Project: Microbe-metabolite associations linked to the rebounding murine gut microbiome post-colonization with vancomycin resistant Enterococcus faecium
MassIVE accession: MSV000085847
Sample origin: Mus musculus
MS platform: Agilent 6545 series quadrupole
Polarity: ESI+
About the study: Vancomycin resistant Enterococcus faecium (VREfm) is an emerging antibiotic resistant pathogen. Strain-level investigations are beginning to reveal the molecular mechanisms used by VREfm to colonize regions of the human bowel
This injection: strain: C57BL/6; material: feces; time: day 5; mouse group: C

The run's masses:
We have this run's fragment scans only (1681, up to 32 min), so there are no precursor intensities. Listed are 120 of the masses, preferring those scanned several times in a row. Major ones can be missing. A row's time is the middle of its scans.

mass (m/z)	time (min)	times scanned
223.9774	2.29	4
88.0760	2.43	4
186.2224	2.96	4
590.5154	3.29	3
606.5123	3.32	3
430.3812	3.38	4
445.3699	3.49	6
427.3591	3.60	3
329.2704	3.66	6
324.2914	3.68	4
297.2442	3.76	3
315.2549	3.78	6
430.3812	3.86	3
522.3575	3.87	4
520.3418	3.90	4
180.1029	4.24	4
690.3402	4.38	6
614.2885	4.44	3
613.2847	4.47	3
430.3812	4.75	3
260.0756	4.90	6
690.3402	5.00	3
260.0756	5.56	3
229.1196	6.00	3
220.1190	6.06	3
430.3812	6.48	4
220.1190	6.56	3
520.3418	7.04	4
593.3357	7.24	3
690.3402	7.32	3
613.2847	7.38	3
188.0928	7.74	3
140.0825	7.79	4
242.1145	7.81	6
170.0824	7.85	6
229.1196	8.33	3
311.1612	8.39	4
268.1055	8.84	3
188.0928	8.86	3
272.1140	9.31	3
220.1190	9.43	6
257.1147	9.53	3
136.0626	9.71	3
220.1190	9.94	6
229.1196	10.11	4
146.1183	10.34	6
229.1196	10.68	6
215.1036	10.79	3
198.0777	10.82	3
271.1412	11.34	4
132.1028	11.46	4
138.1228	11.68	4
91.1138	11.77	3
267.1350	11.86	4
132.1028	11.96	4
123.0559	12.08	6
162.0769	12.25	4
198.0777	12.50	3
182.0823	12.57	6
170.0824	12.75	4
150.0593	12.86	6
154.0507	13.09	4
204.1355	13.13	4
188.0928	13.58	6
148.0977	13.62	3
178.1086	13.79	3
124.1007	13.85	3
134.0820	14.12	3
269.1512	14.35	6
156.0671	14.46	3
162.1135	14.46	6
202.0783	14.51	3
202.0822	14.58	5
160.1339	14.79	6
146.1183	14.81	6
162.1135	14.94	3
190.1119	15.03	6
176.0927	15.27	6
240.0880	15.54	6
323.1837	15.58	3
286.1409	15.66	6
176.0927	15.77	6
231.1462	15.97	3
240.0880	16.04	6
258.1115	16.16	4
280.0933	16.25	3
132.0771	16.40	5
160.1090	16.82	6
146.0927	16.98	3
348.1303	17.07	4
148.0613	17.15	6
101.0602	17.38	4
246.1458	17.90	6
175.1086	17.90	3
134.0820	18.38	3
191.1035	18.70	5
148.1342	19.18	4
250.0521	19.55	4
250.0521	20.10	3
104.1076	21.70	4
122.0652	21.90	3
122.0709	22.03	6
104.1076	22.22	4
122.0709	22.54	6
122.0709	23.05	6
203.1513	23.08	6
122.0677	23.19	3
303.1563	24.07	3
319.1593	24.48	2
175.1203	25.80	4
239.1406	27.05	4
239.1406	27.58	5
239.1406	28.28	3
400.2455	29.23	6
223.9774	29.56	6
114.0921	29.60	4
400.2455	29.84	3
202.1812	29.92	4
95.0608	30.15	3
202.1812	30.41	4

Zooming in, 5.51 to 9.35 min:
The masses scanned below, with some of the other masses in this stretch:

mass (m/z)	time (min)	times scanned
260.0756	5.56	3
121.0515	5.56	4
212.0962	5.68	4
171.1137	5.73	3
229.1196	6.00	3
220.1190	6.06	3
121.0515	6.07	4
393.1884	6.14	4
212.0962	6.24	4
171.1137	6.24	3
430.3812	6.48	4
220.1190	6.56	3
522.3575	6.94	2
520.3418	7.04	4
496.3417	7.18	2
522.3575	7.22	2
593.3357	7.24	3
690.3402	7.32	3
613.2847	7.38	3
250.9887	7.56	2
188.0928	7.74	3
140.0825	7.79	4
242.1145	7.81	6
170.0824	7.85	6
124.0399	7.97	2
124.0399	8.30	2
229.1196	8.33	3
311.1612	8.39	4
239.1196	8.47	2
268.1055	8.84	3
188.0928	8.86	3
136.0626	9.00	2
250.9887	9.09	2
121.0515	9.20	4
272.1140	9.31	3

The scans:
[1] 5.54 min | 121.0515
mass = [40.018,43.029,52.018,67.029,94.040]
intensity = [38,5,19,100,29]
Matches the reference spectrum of Purine. Formula C5H4N4, ion [M+H]+, structure n1cnc2[nH]cnc2c1. Class: Organoheterocyclic compounds > Imidazopyrimidines.
Peak formulas, by exact mass: 40.018 C2H2N+ loss of C3H3N3; 52.018 C3H2N+ loss of C2H3N3; 67.029 C3H3N2+ loss of C2H2N2; 94.040 C4H4N3+ loss of HCN

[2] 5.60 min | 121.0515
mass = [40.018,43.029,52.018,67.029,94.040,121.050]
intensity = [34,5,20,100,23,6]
[M+H]+ of Purine (C5H4N4); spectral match. c1ncnc2[nH]cnc12. Compound class: Organoheterocyclic compounds > Imidazopyrimidines.
Peak formulas, by exact mass: 40.018 C2H2N+ loss of C3H3N3; 52.018 C3H2N+ loss of C2H3N3; 67.029 C3H3N2+ loss of C2H2N2; 94.040 C4H4N3+ loss of HCN; 121.050 C5H5N4+ (precursor)

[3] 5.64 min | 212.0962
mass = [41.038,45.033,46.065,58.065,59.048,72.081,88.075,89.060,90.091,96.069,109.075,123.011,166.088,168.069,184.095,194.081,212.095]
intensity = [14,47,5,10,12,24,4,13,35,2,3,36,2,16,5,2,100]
The ion is C7H18NO4S+.
Peak formulas, by exact mass: 41.038 C3H5+; 45.033 C2H5O+ loss of C5H13NO3S; 46.065 C2H8N+ loss of C5H10O4S; 58.065 C3H8N+ loss of C4H10O4S; 59.048 C3H7O+ loss of C4H11NO3S; 72.081 C4H10N+ loss of C3H8O4S; 88.075 C4H10NO+ loss of C3H8O3S; 89.060 C4H9O2+ loss of C3H9NO2S; 90.091 C4H12NO+ loss of C3H6O3S; 123.011 C3H7O3S+ loss of C4H11NO; 168.069 C5H14NO3S+ loss of C2H4O; 212.095 C7H18NO4S+ (precursor)

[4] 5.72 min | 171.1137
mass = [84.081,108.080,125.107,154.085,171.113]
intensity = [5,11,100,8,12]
C8H15N2O2+; most likely C8H14N2O2 as [M+H]+. No structure assigned. Class: Carboxylic acids and derivatives.
Peak formulas, by exact mass: 84.081 C5H10N+ loss of C3H5NO2; 108.080 C7H10N+ loss of CH5NO2; 125.107 C7H13N2+ loss of CH2O2; 154.085 C8H12NO2+ loss of NH3; 171.113 C8H15N2O2+ (precursor)

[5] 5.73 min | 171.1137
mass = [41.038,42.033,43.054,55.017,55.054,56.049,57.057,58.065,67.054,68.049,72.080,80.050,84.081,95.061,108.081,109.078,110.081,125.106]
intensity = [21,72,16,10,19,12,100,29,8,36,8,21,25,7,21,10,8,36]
The ion is C8H15N2O2+.
Peak formulas, by exact mass: 41.038 C3H5+ loss of C5H10N2O2; 42.033 C2H4N+ loss of C6H11NO2; 43.054 C3H7+ loss of C5H8N2O2; 55.017 C3H3O+ loss of C5H12N2O; 55.054 C4H7+ loss of C4H8N2O2; 56.049 C3H6N+ loss of C5H9NO2; 58.065 C3H8N+ loss of C5H7NO2; 67.054 C5H7+ loss of C3H8N2O2; 68.049 C4H6N+ loss of C4H9NO2; 80.050 C5H6N+ loss of C3H9NO2; 84.081 C5H10N+ loss of C3H5NO2; 95.061 C5H7N2+ loss of C3H8O2; 108.081 C7H10N+ loss of CH5NO2; 125.106 C7H13N2+ loss of CH2O2

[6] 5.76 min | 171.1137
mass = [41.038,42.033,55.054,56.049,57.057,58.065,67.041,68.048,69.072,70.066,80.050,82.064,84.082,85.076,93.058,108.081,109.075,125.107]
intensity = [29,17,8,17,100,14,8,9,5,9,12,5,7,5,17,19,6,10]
C8H15N2O2+; most likely C8H14N2O2 as [M+H]+. No structure assigned.
Peak formulas, by exact mass: 41.038 C3H5+ loss of C5H10N2O2; 42.033 C2H4N+ loss of C6H11NO2; 55.054 C4H7+ loss of C4H8N2O2; 56.049 C3H6N+ loss of C5H9NO2; 58.065 C3H8N+ loss of C5H7NO2; 68.048 C4H6N+ loss of C4H9NO2; 70.066 C4H8N+ loss of C4H7NO2; 80.050 C5H6N+ loss of C3H9NO2; 85.076 C4H9N2+ loss of C4H6O2; 93.058 C6H7N+•; 108.081 C7H10N+ loss of CH5NO2; 109.075 C6H9N2+ loss of C2H6O2; 125.107 C7H13N2+ loss of CH2O2

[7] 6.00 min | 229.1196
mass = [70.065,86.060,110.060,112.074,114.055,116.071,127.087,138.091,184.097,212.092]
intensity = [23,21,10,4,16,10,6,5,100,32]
C10H17N2O4+; most likely C10H16N2O4 as [M+H]+. No structure assigned. Class: Carboxylic acids and derivatives.
Peak formulas, by exact mass: 70.065 C4H8N+ loss of C6H9NO4; 86.060 C4H8NO+ loss of C6H9NO3; 110.060 C6H8NO+ loss of C4H9NO3; 114.055 C5H8NO2+ loss of C5H9NO2; 116.071 C5H10NO2+ loss of C5H7NO2; 138.091 C8H12NO+ loss of C2H5NO3; 184.097 C9H14NO3+ loss of CH3NO; 212.092 C10H14NO4+ loss of NH3
Candidates for C10H16N2O4 [M+H]+, with the chance of each: NC(=O)CCCC(=O)N1CCCC1C(=O)O (in silico), p=21%; other, p=79%

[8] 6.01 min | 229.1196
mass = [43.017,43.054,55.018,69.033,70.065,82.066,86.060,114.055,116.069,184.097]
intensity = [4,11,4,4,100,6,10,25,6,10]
C10H17N2O4+; most likely C10H16N2O4 as [M+H]+. No structure assigned. Class: Carboxylic acids and derivatives.
Peak formulas, by exact mass: 43.054 C3H7+ loss of C7H10N2O4; 55.018 C3H3O+ loss of C7H14N2O3; 69.033 C4H5O+ loss of C6H12N2O3; 70.065 C4H8N+ loss of C6H9NO4; 82.066 C5H8N+ loss of C5H9NO4; 86.060 C4H8NO+ loss of C6H9NO3; 114.055 C5H8NO2+ loss of C5H9NO2; 184.097 C9H14NO3+ loss of CH3NO
Candidates for C10H16N2O4 [M+H]+, with the chance of each: NC(=O)CCCC(=O)N1CCCC1C(=O)O (in silico), p=13%; CC(CC(N)=O)C(=O)N1CCCC1C(=O)O, p=4%; other, p=83%

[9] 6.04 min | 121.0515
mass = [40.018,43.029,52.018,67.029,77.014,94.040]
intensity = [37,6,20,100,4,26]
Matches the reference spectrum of Purine. Formula C5H4N4, ion [M+H]+, structure c1ncc2nc[nH]c2n1. Regioisomers cannot be ruled out by MS2.
Peak formulas, by exact mass: 40.018 C2H2N+ loss of C3H3N3; 52.018 C3H2N+ loss of C2H3N3; 67.029 C3H3N2+ loss of C2H2N2; 94.040 C4H4N3+ loss of HCN

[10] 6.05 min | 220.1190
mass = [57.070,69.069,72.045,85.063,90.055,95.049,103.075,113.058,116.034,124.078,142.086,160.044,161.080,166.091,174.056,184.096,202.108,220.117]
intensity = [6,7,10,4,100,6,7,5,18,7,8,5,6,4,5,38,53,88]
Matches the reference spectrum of pantothenic acid. Formula C9H17NO5, ion [M+H]+, structure CC(C)(CO)C(O)C(=O)NCCC(=O)O. Isomers are not excluded. Belongs to Organooxygen compounds.
Peak formulas, by exact mass: 57.070 C4H9+ loss of C5H9NO5; 72.045 C3H6NO+ loss of C6H12O4; 90.055 C3H8NO2+ loss of C6H10O3; 95.049 C6H7O+; 103.075 C5H11O2+ loss of C4H7NO3; 116.034 C4H6NO3+ loss of C5H12O2; 142.086 C7H12NO2+ loss of C2H6O3; 184.096 C9H14NO3+ loss of 2 H2O; 202.108 C9H16NO4+ loss of H2O; 220.117 C9H18NO5+ (precursor)

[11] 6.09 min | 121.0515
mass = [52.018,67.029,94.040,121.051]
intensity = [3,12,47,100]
Purine, C5H4N4, [M+H]+, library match (level 2). SMILES n1cncc2nc[nH]c12. Belongs to Imidazopyrimidines.
Peak formulas, by exact mass: 52.018 C3H2N+ loss of C2H3N3; 67.029 C3H3N2+ loss of C2H2N2; 94.040 C4H4N3+ loss of HCN; 121.051 C5H5N4+ (precursor)

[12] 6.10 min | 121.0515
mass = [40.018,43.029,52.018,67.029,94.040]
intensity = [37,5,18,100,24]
[M+H]+ of Purine (C5H4N4); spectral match. c1ncc2nc[nH]c2n1 Regioisomers cannot be ruled out by MS2.
Peak formulas, by exact mass: 40.018 C2H2N+ loss of C3H3N3; 52.018 C3H2N+ loss of C2H3N3; 67.029 C3H3N2+ loss of C2H2N2; 94.040 C4H4N3+ loss of HCN

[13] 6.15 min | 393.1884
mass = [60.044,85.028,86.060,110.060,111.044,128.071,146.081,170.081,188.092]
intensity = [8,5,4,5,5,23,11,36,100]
C16H29N2O9+; most likely C16H28N2O9 as [M+H]+. No structure assigned. Class: Organooxygen compounds.
Peak formulas, by exact mass: 60.044 C2H6NO+; 85.028 C4H5O2+; 86.060 C4H8NO+; 110.060 C6H8NO+; 111.044 C6H7O2+; 128.071 C6H10NO2+; 146.081 C6H12NO3+; 170.081 C8H12NO3+; 188.092 C8H14NO4+
Candidates for C16H28N2O9 [M+H]+, with the chance of each: CC(=O)NC1C(O)C(C)OC(OC2C(O)C(C)OC(O)C2NC(C)=O)C1O (in silico), p=11%; alpha-FucpNAc-(1->3)-FucpNAc, CC(=O)NC1C(OC2C(O)C(C)OC(O)C2NC(C)=O)OC(C)C(O)C1O, p=3%; other, p=86%

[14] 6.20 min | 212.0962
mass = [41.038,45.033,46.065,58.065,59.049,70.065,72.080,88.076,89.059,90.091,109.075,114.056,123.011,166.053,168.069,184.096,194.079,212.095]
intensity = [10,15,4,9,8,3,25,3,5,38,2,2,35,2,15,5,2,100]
The ion is C7H18NO4S+. Class: Organic sulfonic acids and derivatives.
Peak formulas, by exact mass: 41.038 C3H5+; 45.033 C2H5O+ loss of C5H13NO3S; 46.065 C2H8N+ loss of C5H10O4S; 58.065 C3H8N+ loss of C4H10O4S; 59.049 C3H7O+ loss of C4H11NO3S; 70.065 C4H8N+; 72.080 C4H10N+ loss of C3H8O4S; 88.076 C4H10NO+ loss of C3H8O3S; 89.059 C4H9O2+ loss of C3H9NO2S; 90.091 C4H12NO+ loss of C3H6O3S; 123.011 C3H7O3S+ loss of C4H11NO; 166.053 C5H12NO3S+ loss of C2H6O; 168.069 C5H14NO3S+ loss of C2H4O; 212.095 C7H18NO4S+ (precursor)

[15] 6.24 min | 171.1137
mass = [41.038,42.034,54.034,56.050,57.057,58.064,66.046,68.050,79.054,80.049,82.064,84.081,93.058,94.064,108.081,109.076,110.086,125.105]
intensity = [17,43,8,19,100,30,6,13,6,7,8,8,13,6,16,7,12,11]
C8H15N2O2+; most likely C8H14N2O2 as [M+H]+. No structure assigned.
Peak formulas, by exact mass: 41.038 C3H5+ loss of C5H10N2O2; 42.034 C2H4N+ loss of C6H11NO2; 54.034 C3H4N+ loss of C5H11NO2; 56.050 C3H6N+ loss of C5H9NO2; 58.064 C3H8N+ loss of C5H7NO2; 68.050 C4H6N+ loss of C4H9NO2; 79.054 C6H7+ loss of C2H8N2O2; 80.049 C5H6N+ loss of C3H9NO2; 84.081 C5H10N+ loss of C3H5NO2; 108.081 C7H10N+ loss of CH5NO2; 109.076 C6H9N2+ loss of C2H6O2

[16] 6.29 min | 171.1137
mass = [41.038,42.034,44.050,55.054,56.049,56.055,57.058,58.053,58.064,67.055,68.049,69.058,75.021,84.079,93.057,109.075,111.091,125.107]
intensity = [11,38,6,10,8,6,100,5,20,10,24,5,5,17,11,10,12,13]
C8H15N2O2+; most likely C8H14N2O2 as [M+H]+. No structure assigned.
Peak formulas, by exact mass: 41.038 C3H5+ loss of C5H10N2O2; 42.034 C2H4N+ loss of C6H11NO2; 44.050 C2H6N+ loss of C6H9NO2; 55.054 C4H7+ loss of C4H8N2O2; 56.049 C3H6N+ loss of C5H9NO2; 58.064 C3H8N+ loss of C5H7NO2; 68.049 C4H6N+ loss of C4H9NO2; 93.057 C6H7N+•; 109.075 C6H9N2+ loss of C2H6O2; 111.091 C6H11N2+ loss of C2H4O2; 125.107 C7H13N2+ loss of CH2O2

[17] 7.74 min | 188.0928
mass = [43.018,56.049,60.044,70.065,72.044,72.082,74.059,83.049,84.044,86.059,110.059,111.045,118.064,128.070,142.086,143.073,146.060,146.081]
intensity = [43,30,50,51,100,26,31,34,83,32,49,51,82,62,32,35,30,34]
C8H14NO4+; most likely C8H13NO4 as [M+H]+. No structure assigned.
Peak formulas, by exact mass: 43.018 C2H3O+ loss of C6H11NO3; 56.049 C3H6N+ loss of C5H8O4; 60.044 C2H6NO+ loss of C6H8O3; 70.065 C4H8N+ loss of C4H6O4; 72.044 C3H6NO+ loss of C5H8O3; 74.059 C3H8NO+ loss of C5H6O3; 83.049 C5H7O+ loss of C3H7NO3; 84.044 C4H6NO+ loss of C4H8O3; 86.059 C4H8NO+ loss of C4H6O3; 110.059 C6H8NO+ loss of C2H6O3; 128.070 C6H10NO2+ loss of C2H4O2; 142.086 C7H12NO2+ loss of CH2O2; 146.081 C6H12NO3+ loss of C2H2O

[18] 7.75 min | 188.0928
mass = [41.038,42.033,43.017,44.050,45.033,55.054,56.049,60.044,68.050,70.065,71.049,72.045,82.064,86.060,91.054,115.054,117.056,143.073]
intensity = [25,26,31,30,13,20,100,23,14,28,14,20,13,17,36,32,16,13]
The ion is C8H14NO4+.
Peak formulas, by exact mass: 41.038 C3H5+ loss of C5H9NO4; 42.033 C2H4N+ loss of C6H10O4; 43.017 C2H3O+ loss of C6H11NO3; 44.050 C2H6N+ loss of C6H8O4; 45.033 C2H5O+ loss of C6H9NO3; 55.054 C4H7+ loss of C4H7NO4; 56.049 C3H6N+ loss of C5H8O4; 60.044 C2H6NO+ loss of C6H8O3; 70.065 C4H8N+ loss of C4H6O4; 71.049 C4H7O+ loss of C4H7NO3; 72.045 C3H6NO+ loss of C5H8O3; 86.060 C4H8NO+ loss of C4H6O3; 91.054 C7H7+; 117.056 C8H7N+•

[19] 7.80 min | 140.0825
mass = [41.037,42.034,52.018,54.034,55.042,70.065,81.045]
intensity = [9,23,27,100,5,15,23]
The ion is C6H10N3O+.
Peak formulas, by exact mass: 42.034 C2H4N+ loss of C4H6N2O; 52.018 C3H2N+ loss of C3H8N2O; 54.034 C3H4N+ loss of C3H6N2O; 70.065 C4H8N+ loss of C2H2N2O; 81.045 C4H5N2+ loss of C2H5NO
Candidates, with the chance of each: 6-amino-3,5-dimethyl-1H-pyrimidin-3-ium-2-one, Cc1c[n+](C)c(=O)[nH]c1N as [M+H]+, p=41%; 4-Amino-5-hydroxymethyl-2-methylpyrimidine, Cc1ncc(CO)c(=N)[nH]1 as [M+H]+, p=22%; 4-amino-5,6-dimethyl-1H-pyrimidin-2-one, Cc1[nH]c(=O)nc(N)c1C as [M+H]+, p=8%; other, p=29%

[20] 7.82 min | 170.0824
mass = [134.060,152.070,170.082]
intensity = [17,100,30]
[M+H]+ of C8H11NO3: pyridoxine, Cc1ncc(CO)c(CO)c1O. Class: Pyridines and derivatives.
Peak formulas, by exact mass: 134.060 C8H8NO+ loss of 2 H2O; 152.070 C8H10NO2+ loss of H2O; 170.082 C8H12NO3+ (precursor)
Candidates for C8H11NO3 [M+H]+, with the chance of each: pyridoxine, Cc1ncc(CO)c(CO)c1O, p=91%; other, p=9%

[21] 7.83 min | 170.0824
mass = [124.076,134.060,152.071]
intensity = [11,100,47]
[M+H]+, C8H11NO3, Cc1ncc(CO)c(CO)c1O, pyridoxine [level 2] Isomers are not excluded.
Peak formulas, by exact mass: 124.076 C7H10NO+ loss of CH2O2; 134.060 C8H8NO+ loss of 2 H2O; 152.071 C8H10NO2+ loss of H2O

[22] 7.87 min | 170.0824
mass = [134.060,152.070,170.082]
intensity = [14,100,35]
The ion is C8H12NO3+. Possibly formed in the source.
Peak formulas, by exact mass: 134.060 C8H8NO+ loss of 2 H2O; 152.070 C8H10NO2+ loss of H2O; 170.082 C8H12NO3+ (precursor)

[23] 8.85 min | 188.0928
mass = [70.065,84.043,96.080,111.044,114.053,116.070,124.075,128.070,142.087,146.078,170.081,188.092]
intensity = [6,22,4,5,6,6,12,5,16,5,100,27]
C8H14NO4+; most likely C8H13NO4 as [M+H]+. No structure assigned.
Peak formulas, by exact mass: 70.065 C4H8N+ loss of C4H6O4; 84.043 C4H6NO+ loss of C4H8O3; 111.044 C6H7O2+ loss of C2H7NO2; 116.070 C5H10NO2+ loss of C3H4O2; 124.075 C7H10NO+ loss of CH2O2 + H2O; 128.070 C6H10NO2+ loss of C2H4O2; 142.087 C7H12NO2+ loss of CH2O2; 170.081 C8H12NO3+ loss of H2O; 188.092 C8H14NO4+ (precursor)

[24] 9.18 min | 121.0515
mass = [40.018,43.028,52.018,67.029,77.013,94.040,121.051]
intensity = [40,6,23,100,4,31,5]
Level 2: Purine | C5H4N4 | [M+H]+ | c1ncc2nc[nH]c2n1. Belongs to Organoheterocyclic compounds / Imidazopyrimidines.
Peak formulas, by exact mass: 40.018 C2H2N+ loss of C3H3N3; 52.018 C3H2N+ loss of C2H3N3; 67.029 C3H3N2+ loss of C2H2N2; 94.040 C4H4N3+ loss of HCN; 121.051 C5H5N4+ (precursor)

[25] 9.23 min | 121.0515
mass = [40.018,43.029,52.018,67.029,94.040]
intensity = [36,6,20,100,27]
C5H4N4, seen as [M+H]+. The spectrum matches Purine, c1ncc2nc[nH]c2n1 (MSI level 2). No standard was run, so an isomer is possible.
Peak formulas, by exact mass: 40.018 C2H2N+ loss of C3H3N3; 52.018 C3H2N+ loss of C2H3N3; 67.029 C3H3N2+ loss of C2H2N2; 94.040 C4H4N3+ loss of HCN

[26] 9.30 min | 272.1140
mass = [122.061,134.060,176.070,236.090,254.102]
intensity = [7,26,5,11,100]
C12H18NO6+; most likely C12H17NO6 as [M+H]+. No structure assigned.
Peak formulas, by exact mass: 122.061 C7H8NO+ loss of C5H10O5; 134.060 C8H8NO+ loss of C4H10O5; 176.070 C10H10NO2+; 236.090 C12H14NO4+ loss of 2 H2O; 254.102 C12H16NO5+ loss of H2O
Candidates for C12H17NO6 [M+H]+, with the chance of each: OCC1OC(O)C(Nc2ccc(O)cc2)C(O)C1O (in silico), p=7%; 2-(4-hydroxyanilino)-6-(hydroxymethyl)oxane-3,4,5-triol, OCC1OC(Nc2ccc(O)cc2)C(O)C(O)C1O, p=4%; other, p=89%

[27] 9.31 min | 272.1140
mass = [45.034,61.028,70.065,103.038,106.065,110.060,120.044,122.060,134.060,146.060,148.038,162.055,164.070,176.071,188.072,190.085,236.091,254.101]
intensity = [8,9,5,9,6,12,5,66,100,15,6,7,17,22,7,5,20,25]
C12H18NO6+; most likely C12H17NO6 as [M+H]+. No structure assigned.
Peak formulas, by exact mass: 45.034 C2H5O+; 61.028 C2H5O2+; 70.065 C4H8N+; 103.038 C4H7O3+ loss of C8H11NO3; 106.065 C7H8N+ loss of C5H10O6; 110.060 C6H8NO+ loss of C6H10O5; 120.044 C7H6NO+ loss of C5H12O5; 122.060 C7H8NO+ loss of C5H10O5; 134.060 C8H8NO+ loss of C4H10O5; 146.060 C9H8NO+; 148.038 C8H6NO2+; 162.055 C9H8NO2+; 164.070 C9H10NO2+ loss of C3H8O4; 236.091 C12H14NO4+ loss of 2 H2O; 254.101 C12H16NO5+ loss of H2O
Candidates for C12H17NO6 [M+H]+, with the chance of each: OCC1OC(O)C(Nc2ccc(O)cc2)C(O)C1O (in silico), p=13%; 2-(4-hydroxyanilino)-6-(hydroxymethyl)oxane-3,4,5-triol, OCC1OC(Nc2ccc(O)cc2)C(O)C(O)C1O, p=3%; other, p=84%

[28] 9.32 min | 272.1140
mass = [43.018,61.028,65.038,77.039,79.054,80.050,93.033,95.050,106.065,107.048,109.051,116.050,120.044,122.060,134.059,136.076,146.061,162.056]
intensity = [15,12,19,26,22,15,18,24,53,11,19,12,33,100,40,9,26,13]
C12H18NO6+; most likely C12H17NO6 as [M+H]+. No structure assigned.
Peak formulas, by exact mass: 43.018 C2H3O+; 61.028 C2H5O2+; 65.038 C5H5+; 77.039 C6H5+ loss of C6H13NO6; 79.054 C6H7+ loss of C6H11NO6; 80.050 C5H6N+ loss of C7H12O6; 93.033 C6H5O+ loss of C6H13NO5; 95.050 C6H7O+ loss of C6H11NO5; 106.065 C7H8N+ loss of C5H10O6; 107.048 C7H7O+ loss of C5H11NO5; 109.051 C6H7NO+•; 116.050 C8H6N+; 120.044 C7H6NO+ loss of C5H12O5; 122.060 C7H8NO+ loss of C5H10O5; 134.059 C8H8NO+ loss of C4H10O5; 136.076 C8H10NO+ loss of C4H8O5

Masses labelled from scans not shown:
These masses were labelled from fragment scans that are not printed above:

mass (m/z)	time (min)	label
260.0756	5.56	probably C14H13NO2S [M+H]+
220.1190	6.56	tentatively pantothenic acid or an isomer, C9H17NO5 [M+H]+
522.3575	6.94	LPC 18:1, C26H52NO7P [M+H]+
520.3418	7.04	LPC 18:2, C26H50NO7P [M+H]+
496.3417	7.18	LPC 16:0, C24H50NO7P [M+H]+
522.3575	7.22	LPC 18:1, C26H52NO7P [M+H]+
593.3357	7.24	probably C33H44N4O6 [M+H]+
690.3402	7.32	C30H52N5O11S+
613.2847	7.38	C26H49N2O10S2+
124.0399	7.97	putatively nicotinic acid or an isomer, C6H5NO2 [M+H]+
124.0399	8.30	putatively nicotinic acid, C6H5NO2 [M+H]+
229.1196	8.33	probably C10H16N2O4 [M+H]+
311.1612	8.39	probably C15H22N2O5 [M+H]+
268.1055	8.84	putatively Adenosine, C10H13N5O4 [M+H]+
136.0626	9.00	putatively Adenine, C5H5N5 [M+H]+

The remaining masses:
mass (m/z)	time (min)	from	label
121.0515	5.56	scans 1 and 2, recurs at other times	putatively Purine, C5H4N4 [M+H]+ (perhaps background, or a peak's tail)
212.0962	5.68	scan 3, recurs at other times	C7H18NO4S+ (perhaps background, or a peak's tail)
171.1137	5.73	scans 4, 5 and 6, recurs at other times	probably C8H14N2O2 [M+H]+ (perhaps background, or a peak's tail)
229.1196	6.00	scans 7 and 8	probably C10H16N2O4 [M+H]+
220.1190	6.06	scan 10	putatively pantothenic acid, C9H17NO5 [M+H]+
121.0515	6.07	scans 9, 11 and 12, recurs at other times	putatively Purine, C5H4N4 [M+H]+ (perhaps background, or a peak's tail)
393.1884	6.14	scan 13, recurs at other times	probably C16H28N2O9 [M+H]+ (perhaps background, or a peak's tail)
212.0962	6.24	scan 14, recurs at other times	C7H18NO4S+ (perhaps background, or a peak's tail)
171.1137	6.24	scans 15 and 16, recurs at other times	probably C8H14N2O2 [M+H]+ (perhaps background, or a peak's tail)
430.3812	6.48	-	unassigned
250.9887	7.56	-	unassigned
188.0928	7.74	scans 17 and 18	probably C8H13NO4 [M+H]+
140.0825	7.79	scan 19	C6H10N3O+
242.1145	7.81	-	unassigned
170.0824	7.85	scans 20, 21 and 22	pyridoxine, C8H11NO3 [M+H]+
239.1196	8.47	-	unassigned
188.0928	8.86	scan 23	probably C8H13NO4 [M+H]+
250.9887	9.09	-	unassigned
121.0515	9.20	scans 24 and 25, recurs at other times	putatively Purine, C5H4N4 [M+H]+ (perhaps background, or a peak's tail)
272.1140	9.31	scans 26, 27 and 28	probably C12H17NO6 [M+H]+